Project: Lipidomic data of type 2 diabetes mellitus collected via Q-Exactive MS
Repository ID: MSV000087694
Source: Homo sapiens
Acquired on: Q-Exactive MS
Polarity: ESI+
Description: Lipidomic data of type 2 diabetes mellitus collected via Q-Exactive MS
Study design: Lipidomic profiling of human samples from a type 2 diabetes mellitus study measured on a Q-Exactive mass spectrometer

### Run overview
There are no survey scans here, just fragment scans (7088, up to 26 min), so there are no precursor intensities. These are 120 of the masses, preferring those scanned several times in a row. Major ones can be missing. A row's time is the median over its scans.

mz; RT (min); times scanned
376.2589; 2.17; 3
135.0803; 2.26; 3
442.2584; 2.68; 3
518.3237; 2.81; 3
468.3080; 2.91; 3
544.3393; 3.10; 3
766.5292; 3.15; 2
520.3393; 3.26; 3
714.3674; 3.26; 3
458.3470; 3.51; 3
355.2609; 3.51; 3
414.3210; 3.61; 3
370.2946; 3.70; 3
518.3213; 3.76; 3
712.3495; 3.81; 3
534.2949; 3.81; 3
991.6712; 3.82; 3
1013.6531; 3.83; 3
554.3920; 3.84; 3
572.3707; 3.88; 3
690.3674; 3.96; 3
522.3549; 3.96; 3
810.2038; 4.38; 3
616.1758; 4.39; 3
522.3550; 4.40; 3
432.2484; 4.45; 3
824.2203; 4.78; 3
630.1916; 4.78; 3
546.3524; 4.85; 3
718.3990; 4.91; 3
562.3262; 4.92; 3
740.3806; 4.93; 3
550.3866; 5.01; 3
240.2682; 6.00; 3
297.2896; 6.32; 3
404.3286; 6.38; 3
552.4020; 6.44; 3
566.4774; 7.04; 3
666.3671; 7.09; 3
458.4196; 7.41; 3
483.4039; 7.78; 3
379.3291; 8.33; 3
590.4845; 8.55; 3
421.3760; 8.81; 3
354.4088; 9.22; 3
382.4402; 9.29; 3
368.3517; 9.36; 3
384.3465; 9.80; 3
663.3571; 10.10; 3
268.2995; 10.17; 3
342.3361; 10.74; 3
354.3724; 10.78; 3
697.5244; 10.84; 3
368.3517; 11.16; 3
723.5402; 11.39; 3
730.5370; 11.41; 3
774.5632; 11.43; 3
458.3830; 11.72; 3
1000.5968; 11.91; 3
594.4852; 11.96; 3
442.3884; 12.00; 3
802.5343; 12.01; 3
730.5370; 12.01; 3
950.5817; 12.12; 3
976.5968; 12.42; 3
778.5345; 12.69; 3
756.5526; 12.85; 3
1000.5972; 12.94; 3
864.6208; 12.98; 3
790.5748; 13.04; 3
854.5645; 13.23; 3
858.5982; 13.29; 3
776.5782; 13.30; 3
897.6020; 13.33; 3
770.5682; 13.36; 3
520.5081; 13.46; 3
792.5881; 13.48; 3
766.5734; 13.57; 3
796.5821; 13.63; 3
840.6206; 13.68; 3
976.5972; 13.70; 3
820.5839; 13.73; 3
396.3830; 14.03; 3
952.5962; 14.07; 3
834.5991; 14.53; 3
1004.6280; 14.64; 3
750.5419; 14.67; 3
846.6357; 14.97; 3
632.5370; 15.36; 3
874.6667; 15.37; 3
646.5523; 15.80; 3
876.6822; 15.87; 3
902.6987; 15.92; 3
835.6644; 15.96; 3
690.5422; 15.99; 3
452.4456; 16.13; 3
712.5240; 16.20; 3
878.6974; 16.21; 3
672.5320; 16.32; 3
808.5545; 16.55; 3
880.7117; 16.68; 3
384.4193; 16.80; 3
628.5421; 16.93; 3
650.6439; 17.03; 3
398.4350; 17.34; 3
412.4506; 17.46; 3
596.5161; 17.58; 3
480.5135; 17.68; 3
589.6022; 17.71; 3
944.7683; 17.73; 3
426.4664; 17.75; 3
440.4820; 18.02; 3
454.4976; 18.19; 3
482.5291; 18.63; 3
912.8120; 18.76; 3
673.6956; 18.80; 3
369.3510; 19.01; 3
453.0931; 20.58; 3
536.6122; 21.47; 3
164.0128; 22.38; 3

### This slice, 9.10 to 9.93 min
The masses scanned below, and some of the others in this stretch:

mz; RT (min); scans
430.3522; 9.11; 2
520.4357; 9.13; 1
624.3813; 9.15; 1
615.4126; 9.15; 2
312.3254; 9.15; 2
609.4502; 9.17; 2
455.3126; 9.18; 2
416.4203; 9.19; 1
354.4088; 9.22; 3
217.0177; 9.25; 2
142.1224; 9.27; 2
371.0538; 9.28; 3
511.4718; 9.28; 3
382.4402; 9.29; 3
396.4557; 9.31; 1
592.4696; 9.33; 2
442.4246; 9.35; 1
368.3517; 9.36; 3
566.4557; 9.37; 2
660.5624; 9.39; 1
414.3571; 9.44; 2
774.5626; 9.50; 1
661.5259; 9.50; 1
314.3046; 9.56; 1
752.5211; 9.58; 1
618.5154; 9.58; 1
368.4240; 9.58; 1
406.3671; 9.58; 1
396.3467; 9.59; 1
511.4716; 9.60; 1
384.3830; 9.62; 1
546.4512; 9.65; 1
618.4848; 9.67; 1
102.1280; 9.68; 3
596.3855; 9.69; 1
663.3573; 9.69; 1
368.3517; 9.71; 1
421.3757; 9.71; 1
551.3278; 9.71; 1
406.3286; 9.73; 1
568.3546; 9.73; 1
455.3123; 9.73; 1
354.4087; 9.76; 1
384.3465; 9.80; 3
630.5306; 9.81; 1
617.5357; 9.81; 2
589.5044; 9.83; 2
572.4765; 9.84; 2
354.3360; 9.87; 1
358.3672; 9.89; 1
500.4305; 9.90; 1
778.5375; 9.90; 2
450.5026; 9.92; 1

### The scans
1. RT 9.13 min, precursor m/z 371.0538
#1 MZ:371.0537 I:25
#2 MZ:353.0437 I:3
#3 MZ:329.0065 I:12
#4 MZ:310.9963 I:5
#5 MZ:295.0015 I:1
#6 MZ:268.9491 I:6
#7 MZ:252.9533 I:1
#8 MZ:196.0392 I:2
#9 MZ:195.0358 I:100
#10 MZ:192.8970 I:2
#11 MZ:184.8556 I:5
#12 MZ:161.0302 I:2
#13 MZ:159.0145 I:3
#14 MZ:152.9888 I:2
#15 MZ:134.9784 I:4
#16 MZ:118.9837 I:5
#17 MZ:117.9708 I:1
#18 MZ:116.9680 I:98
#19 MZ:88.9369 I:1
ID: Reads as metal adduct ion.

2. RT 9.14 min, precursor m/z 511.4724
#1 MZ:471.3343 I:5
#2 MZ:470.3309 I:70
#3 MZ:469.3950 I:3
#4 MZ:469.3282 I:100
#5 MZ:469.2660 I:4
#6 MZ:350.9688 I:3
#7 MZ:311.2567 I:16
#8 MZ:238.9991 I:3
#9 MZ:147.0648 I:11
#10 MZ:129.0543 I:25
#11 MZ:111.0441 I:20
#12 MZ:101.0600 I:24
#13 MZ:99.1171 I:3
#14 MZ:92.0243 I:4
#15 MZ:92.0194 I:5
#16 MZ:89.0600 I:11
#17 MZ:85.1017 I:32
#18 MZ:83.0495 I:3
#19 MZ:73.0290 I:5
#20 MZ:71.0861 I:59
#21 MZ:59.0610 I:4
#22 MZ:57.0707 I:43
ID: Ion formula C32H63O4+; adduct and structure open.
Annotated peaks: 147.0648 C6H11O4+; 129.0543 C6H9O3+; 111.0441 C6H7O2+; 101.0600 C5H9O2+; 85.1017 C6H13+; 73.0290 C3H5O2+; 71.0861 C5H11+; 57.0707 C4H9+

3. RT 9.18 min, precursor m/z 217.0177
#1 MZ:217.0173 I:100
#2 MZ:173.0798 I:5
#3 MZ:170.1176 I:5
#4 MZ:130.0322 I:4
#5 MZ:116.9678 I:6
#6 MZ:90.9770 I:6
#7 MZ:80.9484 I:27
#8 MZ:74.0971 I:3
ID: Reads as inorganic or metal-containing ion. A better scan would help confirm this.

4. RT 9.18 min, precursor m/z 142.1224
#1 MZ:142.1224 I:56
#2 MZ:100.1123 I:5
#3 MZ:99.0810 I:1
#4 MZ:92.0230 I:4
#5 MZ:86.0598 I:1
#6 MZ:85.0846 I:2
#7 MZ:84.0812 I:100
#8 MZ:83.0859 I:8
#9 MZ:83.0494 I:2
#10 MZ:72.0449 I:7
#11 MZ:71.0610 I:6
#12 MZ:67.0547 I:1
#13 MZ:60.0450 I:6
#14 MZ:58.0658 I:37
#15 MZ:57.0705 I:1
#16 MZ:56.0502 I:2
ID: Ion C8H16NO+, likely [M+H]+ of C8H15NO; structure open.
Annotated peaks: 142.1224 precursor; 100.1123 C6H14N+; 84.0812 C5H10N+; 83.0859 C6H11+; 72.0449 C3H6NO+; 60.0450 C2H6NO+; 58.0658 C3H8N+

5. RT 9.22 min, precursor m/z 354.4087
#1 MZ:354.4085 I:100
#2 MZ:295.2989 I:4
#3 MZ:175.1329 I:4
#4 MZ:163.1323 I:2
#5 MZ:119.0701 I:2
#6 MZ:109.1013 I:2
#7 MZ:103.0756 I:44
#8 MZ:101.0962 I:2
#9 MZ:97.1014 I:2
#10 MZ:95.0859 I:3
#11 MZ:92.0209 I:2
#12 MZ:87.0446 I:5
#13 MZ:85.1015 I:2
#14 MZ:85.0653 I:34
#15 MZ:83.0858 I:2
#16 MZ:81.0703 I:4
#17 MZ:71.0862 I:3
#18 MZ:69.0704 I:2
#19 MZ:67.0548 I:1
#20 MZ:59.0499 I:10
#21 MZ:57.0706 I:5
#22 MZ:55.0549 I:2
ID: By mass alone: 109.1013 C8H13+, 103.0756 C5H11O2+, 95.0859 C7H11+, 87.0446 C4H7O2+, 85.0653 C5H9O+, 81.0703 C6H9+, 71.0862 C5H11+, 69.0704 C5H9+. Formula: undetermined. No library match.

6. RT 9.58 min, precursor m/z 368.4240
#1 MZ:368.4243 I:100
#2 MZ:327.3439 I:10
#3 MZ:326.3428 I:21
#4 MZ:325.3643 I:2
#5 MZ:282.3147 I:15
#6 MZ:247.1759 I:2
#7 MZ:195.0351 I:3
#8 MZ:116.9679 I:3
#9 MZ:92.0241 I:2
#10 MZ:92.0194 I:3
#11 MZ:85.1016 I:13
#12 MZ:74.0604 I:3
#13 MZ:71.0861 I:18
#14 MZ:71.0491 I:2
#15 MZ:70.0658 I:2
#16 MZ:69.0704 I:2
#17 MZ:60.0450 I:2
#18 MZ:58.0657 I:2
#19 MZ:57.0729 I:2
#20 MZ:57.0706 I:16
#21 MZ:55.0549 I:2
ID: Ion formula C25H54N+; adduct and structure open.

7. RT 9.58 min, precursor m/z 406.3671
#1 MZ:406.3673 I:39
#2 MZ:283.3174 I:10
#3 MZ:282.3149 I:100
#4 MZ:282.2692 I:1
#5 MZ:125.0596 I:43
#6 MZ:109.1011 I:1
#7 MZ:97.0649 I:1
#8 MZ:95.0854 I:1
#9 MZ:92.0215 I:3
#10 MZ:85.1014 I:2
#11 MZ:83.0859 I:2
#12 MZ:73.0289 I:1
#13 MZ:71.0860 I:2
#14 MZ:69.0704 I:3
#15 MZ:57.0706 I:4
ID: Ion formula C26H48NO2+; adduct and structure open.

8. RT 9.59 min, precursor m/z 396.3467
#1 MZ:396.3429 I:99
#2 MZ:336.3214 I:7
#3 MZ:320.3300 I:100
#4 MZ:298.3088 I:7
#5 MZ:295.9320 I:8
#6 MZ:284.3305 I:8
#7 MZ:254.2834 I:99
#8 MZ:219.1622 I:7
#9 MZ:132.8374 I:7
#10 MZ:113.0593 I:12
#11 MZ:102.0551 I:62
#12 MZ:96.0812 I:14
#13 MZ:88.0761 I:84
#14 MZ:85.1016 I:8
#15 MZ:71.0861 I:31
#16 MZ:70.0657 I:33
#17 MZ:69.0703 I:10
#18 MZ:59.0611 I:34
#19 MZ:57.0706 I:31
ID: Ion formula C24H46NO3+; adduct and structure open.
Annotated peaks: 113.0593 C6H9O2+; 102.0551 C4H8NO2+; 96.0812 C6H10N+; 88.0761 C4H10NO+; 85.1016 C6H13+; 71.0861 C5H11+; 70.0657 C4H8N+; 69.0703 C5H9+; 57.0706 C4H9+

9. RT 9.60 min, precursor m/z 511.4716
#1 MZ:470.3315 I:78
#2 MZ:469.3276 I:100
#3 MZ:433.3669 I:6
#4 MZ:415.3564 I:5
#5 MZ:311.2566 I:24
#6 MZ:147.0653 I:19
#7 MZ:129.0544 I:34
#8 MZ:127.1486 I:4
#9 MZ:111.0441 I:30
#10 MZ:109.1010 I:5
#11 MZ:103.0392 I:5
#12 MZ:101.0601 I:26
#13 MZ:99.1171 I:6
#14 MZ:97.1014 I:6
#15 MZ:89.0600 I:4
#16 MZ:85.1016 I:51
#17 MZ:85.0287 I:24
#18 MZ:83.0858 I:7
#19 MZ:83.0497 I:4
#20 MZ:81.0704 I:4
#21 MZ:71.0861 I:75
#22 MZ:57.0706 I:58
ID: Ion formula C32H63O4+; adduct and structure open.
Annotated peaks: 147.0653 C6H11O4+; 129.0544 C6H9O3+; 127.1486 C9H19+; 111.0441 C6H7O2+; 109.1010 C8H13+; 103.0392 C4H7O3+; 101.0601 C5H9O2+; 99.1171 C7H15+; 97.1014 C7H13+; 85.1016 C6H13+; 85.0287 C4H5O2+; 83.0858 C6H11+; 83.0497 C5H7O+; 71.0861 C5H11+; 57.0706 C4H9+

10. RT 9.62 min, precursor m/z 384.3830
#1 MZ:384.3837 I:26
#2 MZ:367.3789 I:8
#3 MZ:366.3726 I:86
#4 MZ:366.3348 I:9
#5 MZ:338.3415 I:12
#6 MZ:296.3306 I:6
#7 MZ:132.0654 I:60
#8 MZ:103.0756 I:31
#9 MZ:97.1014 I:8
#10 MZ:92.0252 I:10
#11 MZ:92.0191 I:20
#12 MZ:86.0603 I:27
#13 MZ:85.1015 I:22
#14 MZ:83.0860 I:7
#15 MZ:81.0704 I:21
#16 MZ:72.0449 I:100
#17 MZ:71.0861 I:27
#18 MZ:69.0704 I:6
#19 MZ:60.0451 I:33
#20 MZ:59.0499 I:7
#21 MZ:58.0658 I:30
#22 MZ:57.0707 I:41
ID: Ion C24H50NO2+, likely [M+H]+ of C24H49NO2; structure open.
Annotated peaks: 384.3837 precursor; 366.3726 C24H48NO+; 338.3415 C22H44NO+; 103.0756 C5H11O2+; 97.1014 C7H13+; 86.0603 C4H8NO+; 85.1015 C6H13+; 83.0860 C6H11+; 81.0704 C6H9+; 72.0449 C3H6NO+; 71.0861 C5H11+; 69.0704 C5H9+; 60.0451 C2H6NO+; 59.0499 C3H7O+; 58.0658 C3H8N+; 57.0707 C4H9+

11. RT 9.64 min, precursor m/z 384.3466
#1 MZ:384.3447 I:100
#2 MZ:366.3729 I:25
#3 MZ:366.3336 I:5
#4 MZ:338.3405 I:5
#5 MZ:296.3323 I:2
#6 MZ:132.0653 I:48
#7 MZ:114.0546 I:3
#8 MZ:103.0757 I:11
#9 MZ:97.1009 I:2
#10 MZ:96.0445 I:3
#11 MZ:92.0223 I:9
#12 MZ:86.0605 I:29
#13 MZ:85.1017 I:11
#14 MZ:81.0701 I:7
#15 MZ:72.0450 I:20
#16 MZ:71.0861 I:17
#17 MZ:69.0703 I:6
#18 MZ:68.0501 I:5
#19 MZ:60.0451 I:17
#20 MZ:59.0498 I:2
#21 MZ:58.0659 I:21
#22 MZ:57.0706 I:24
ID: By mass alone: 132.0653 C5H10NO3+, 114.0546 C5H8NO2+, 103.0757 C5H11O2+, 96.0445 C5H6NO+, 86.0605 C4H8NO+, 85.1017 C6H13+, 81.0701 C6H9+, 72.0450 C3H6NO+, 71.0861 C5H11+, 69.0703 C5H9+, 68.0501 C4H6N+. Formula: undetermined. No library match.

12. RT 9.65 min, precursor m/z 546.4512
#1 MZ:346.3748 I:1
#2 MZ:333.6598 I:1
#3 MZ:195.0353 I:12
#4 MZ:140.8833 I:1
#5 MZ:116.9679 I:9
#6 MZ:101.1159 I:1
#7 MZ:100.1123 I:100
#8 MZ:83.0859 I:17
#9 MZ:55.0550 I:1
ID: Ranked ion formulas (unconfirmed): C34H60NO4+ 0.67. Under C34H60NO4+: fragment formulas: 100.1123 C6H14N+, 83.0859 C6H11+. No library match.

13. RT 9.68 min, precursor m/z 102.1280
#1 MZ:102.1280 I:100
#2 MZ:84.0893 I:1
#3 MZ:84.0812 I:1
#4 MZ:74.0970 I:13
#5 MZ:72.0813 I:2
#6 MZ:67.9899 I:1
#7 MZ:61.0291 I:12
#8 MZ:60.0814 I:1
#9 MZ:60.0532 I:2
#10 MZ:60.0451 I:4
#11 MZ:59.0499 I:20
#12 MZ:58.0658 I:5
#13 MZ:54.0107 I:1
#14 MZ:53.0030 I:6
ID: Ion formula probably C6H16N+.

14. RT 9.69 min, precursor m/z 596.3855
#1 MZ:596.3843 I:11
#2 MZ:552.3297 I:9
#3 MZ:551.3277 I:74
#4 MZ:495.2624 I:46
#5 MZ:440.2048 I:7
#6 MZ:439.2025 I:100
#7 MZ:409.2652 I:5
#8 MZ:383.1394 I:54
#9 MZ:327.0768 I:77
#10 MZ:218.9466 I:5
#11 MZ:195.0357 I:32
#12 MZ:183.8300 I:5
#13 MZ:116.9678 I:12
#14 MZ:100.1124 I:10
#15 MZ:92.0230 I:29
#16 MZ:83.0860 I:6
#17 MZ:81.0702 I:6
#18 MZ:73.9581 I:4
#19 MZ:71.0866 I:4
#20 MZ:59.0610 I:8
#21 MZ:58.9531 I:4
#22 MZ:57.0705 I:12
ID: By mass alone: 100.1124 C6H14N+, 83.0860 C6H11+, 81.0702 C6H9+, 59.0610 C2H7N2+, 57.0705 C4H9+. Formula: undetermined. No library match.

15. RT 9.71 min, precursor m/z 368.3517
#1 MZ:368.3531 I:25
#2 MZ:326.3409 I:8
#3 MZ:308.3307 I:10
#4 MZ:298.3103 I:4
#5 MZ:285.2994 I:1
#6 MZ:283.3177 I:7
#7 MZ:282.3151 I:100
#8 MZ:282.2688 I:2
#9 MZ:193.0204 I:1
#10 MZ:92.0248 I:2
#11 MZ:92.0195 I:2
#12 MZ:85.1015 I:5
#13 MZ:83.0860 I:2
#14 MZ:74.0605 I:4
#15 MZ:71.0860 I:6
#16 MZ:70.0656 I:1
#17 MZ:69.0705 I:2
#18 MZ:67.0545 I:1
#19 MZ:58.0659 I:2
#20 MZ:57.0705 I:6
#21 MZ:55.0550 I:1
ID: Ion C23H46NO2+, likely [M+H]+ of C23H45NO2; structure open.
Annotated peaks: 368.3531 precursor; 308.3307 C21H42N+; 282.3151 C19H40N+; 85.1015 C6H13+; 74.0605 C3H8NO+; 71.0860 C5H11+; 57.0705 C4H9+

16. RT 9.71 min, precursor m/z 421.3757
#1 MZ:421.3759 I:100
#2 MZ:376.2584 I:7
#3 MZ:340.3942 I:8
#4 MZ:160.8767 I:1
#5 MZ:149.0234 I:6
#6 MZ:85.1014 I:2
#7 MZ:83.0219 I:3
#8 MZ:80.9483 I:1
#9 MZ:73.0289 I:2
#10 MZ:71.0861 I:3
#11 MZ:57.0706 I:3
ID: By mass alone: 85.1014 C6H13+, 73.0289 C3H5O2+, 71.0861 C5H11+. Formula: undetermined. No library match.

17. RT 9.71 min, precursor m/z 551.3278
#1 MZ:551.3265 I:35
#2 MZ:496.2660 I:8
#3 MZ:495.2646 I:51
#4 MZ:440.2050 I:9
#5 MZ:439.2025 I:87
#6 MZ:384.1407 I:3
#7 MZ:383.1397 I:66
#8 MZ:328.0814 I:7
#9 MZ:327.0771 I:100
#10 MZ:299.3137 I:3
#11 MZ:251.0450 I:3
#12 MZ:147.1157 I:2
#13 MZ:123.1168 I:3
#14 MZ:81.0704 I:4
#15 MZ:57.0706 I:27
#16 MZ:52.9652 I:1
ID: Ion formula C34H48O4P+; adduct and structure open.

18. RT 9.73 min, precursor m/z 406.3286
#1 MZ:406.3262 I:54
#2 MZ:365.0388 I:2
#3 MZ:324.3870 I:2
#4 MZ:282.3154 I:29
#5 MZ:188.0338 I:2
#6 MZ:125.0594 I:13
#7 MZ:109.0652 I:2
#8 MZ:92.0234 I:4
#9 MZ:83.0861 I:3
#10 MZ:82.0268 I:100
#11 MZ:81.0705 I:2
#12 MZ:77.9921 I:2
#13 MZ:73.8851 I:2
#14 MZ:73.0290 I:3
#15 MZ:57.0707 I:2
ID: By mass alone: 125.0594 C7H9O2+. Ranked ion formulas (unconfirmed): C23H45NNaO3+ 0.08. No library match.

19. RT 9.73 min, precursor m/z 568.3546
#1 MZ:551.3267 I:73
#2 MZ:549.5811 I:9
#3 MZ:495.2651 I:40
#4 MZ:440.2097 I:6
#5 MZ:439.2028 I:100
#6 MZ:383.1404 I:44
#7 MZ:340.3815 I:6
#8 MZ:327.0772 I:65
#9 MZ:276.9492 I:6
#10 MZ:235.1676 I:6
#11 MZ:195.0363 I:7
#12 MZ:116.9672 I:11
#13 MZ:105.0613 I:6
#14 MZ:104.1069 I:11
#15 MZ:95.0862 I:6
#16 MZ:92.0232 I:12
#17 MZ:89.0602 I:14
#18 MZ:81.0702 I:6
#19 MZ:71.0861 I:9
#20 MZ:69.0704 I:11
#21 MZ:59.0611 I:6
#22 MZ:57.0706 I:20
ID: Ion C34H51NO4P+, likely [M+NH4]+ of C34H47O4P; structure open. Class: Organic phosphoric acids and derivatives.
Annotated peaks: 495.2651 C30H40O4P+; 439.2028 C26H32O4P+; 383.1404 C22H24O4P+; 95.0862 C7H11+; 81.0702 C6H9+; 71.0861 C5H11+; 69.0704 C5H9+; 57.0706 C4H9+
Ranked candidates for C34H47O4P [M+NH4]+: bis(2,4-ditert-butylphenyl) phenyl phosphate, CC(C)(C)c1ccc(OP(=O)(Oc2ccccc2)Oc2ccc(C(C)(C)C)cc2C(C)(C)C)c(C(C)(C)C)c1 (0.44); CC(C)(C)c1ccc(OP(=O)(Oc2ccc(C(C)(C)C)cc2)Oc2ccc(C(C)(C)C)cc2C(C)(C)C)cc1 (in silico) (0.04); other (0.52)

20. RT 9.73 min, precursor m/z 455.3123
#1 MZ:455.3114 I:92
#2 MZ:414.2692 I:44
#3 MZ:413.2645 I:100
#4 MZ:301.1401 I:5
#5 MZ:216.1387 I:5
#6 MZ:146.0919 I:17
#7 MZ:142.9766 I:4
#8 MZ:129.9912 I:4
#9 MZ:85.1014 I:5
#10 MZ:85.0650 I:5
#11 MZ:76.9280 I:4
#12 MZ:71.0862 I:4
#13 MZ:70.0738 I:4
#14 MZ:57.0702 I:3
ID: Ion C27H44NaO4+, likely [M+Na]+ of C27H44O4; structure open.

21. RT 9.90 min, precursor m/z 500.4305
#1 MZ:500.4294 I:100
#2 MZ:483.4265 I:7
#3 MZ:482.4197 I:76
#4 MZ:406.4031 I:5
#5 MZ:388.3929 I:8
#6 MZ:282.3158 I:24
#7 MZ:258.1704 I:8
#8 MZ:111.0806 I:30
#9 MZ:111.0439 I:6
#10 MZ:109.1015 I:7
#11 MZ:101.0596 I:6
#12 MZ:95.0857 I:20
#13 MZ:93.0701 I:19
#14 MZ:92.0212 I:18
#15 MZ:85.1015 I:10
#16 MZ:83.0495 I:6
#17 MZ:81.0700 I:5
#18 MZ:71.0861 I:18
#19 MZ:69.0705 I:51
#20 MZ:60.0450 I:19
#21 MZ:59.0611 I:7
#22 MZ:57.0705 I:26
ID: Ion formula probably C29H58NO5+.
Annotated peaks: 500.4294 precursor; 482.4197 C29H56NO4+; 282.3158 C19H40N+; 258.1704 C13H24NO4+; 111.0806 C7H11O+; 111.0439 C6H7O2+; 109.1015 C8H13+; 101.0596 C5H9O2+; 95.0857 C7H11+; 93.0701 C7H9+; 85.1015 C6H13+; 83.0495 C5H7O+; 81.0700 C6H9+; 71.0861 C5H11+; 69.0705 C5H9+; 60.0450 C2H6NO+; 57.0705 C4H9+

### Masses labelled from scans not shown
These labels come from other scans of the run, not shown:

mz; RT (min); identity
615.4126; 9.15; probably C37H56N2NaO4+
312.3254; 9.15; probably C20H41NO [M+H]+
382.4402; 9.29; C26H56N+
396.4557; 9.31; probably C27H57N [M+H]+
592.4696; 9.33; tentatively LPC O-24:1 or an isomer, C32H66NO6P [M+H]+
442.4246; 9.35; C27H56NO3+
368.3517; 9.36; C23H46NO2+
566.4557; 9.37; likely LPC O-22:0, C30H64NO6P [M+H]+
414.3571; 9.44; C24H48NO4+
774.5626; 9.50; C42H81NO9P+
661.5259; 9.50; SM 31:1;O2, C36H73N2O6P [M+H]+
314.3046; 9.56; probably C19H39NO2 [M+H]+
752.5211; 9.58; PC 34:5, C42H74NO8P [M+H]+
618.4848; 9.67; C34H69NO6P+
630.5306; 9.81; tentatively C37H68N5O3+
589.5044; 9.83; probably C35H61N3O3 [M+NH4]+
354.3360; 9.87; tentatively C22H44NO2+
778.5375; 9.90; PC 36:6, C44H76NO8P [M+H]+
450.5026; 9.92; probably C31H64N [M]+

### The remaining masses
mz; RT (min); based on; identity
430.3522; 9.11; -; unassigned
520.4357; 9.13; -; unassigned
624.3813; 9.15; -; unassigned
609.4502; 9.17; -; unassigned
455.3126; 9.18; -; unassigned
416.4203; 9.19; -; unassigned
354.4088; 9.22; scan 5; unassigned
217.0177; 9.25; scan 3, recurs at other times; probably an inorganic or metal-containing ion (perhaps background, or a peak's tail)
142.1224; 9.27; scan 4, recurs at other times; probably C8H15NO [M+H]+ (perhaps background, or a peak's tail)
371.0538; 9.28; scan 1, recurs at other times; probably a metal adduct ion (perhaps background, or a peak's tail)
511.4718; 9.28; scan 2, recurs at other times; C32H63O4+ (perhaps background, or a peak's tail)
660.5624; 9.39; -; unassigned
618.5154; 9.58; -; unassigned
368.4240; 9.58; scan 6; probably C25H54N+
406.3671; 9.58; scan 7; probably C26H48NO2+
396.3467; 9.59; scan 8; C24H46NO3+
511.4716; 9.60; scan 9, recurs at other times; C32H63O4+ (perhaps background, or a peak's tail)
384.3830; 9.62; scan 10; probably C24H49NO2 [M+H]+
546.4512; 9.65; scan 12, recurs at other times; unassigned (perhaps background, or a peak's tail)
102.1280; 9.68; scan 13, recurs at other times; tentatively C6H16N+ (perhaps background, or a peak's tail)
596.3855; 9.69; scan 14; unassigned
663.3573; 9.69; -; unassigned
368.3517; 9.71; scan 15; probably C23H45NO2 [M+H]+
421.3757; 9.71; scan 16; unassigned
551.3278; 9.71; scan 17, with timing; probably [M+H]+ of the molecule that gives 568.3546 (C34H47O4P)
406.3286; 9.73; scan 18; unassigned
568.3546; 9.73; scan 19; probably C34H47O4P [M+NH4]+
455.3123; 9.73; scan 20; probably C27H44O4 [M+Na]+
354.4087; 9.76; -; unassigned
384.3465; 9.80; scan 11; unassigned
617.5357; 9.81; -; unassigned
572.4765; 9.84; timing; probably [M+H]+ of the molecule that gives 589.5044 (C35H61N3O3)
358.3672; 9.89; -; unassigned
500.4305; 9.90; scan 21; tentatively C29H58NO5+

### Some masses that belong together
- At 9.73 min, 2 masses probably come from one molecule, C34H47O4P: 568.3546 [M+NH4]+ and 551.3278 [M+H]+.
- At 9.83 min, 2 masses probably come from one molecule, C35H61N3O3: 589.5044 [M+NH4]+ and 572.4765 [M+H]+.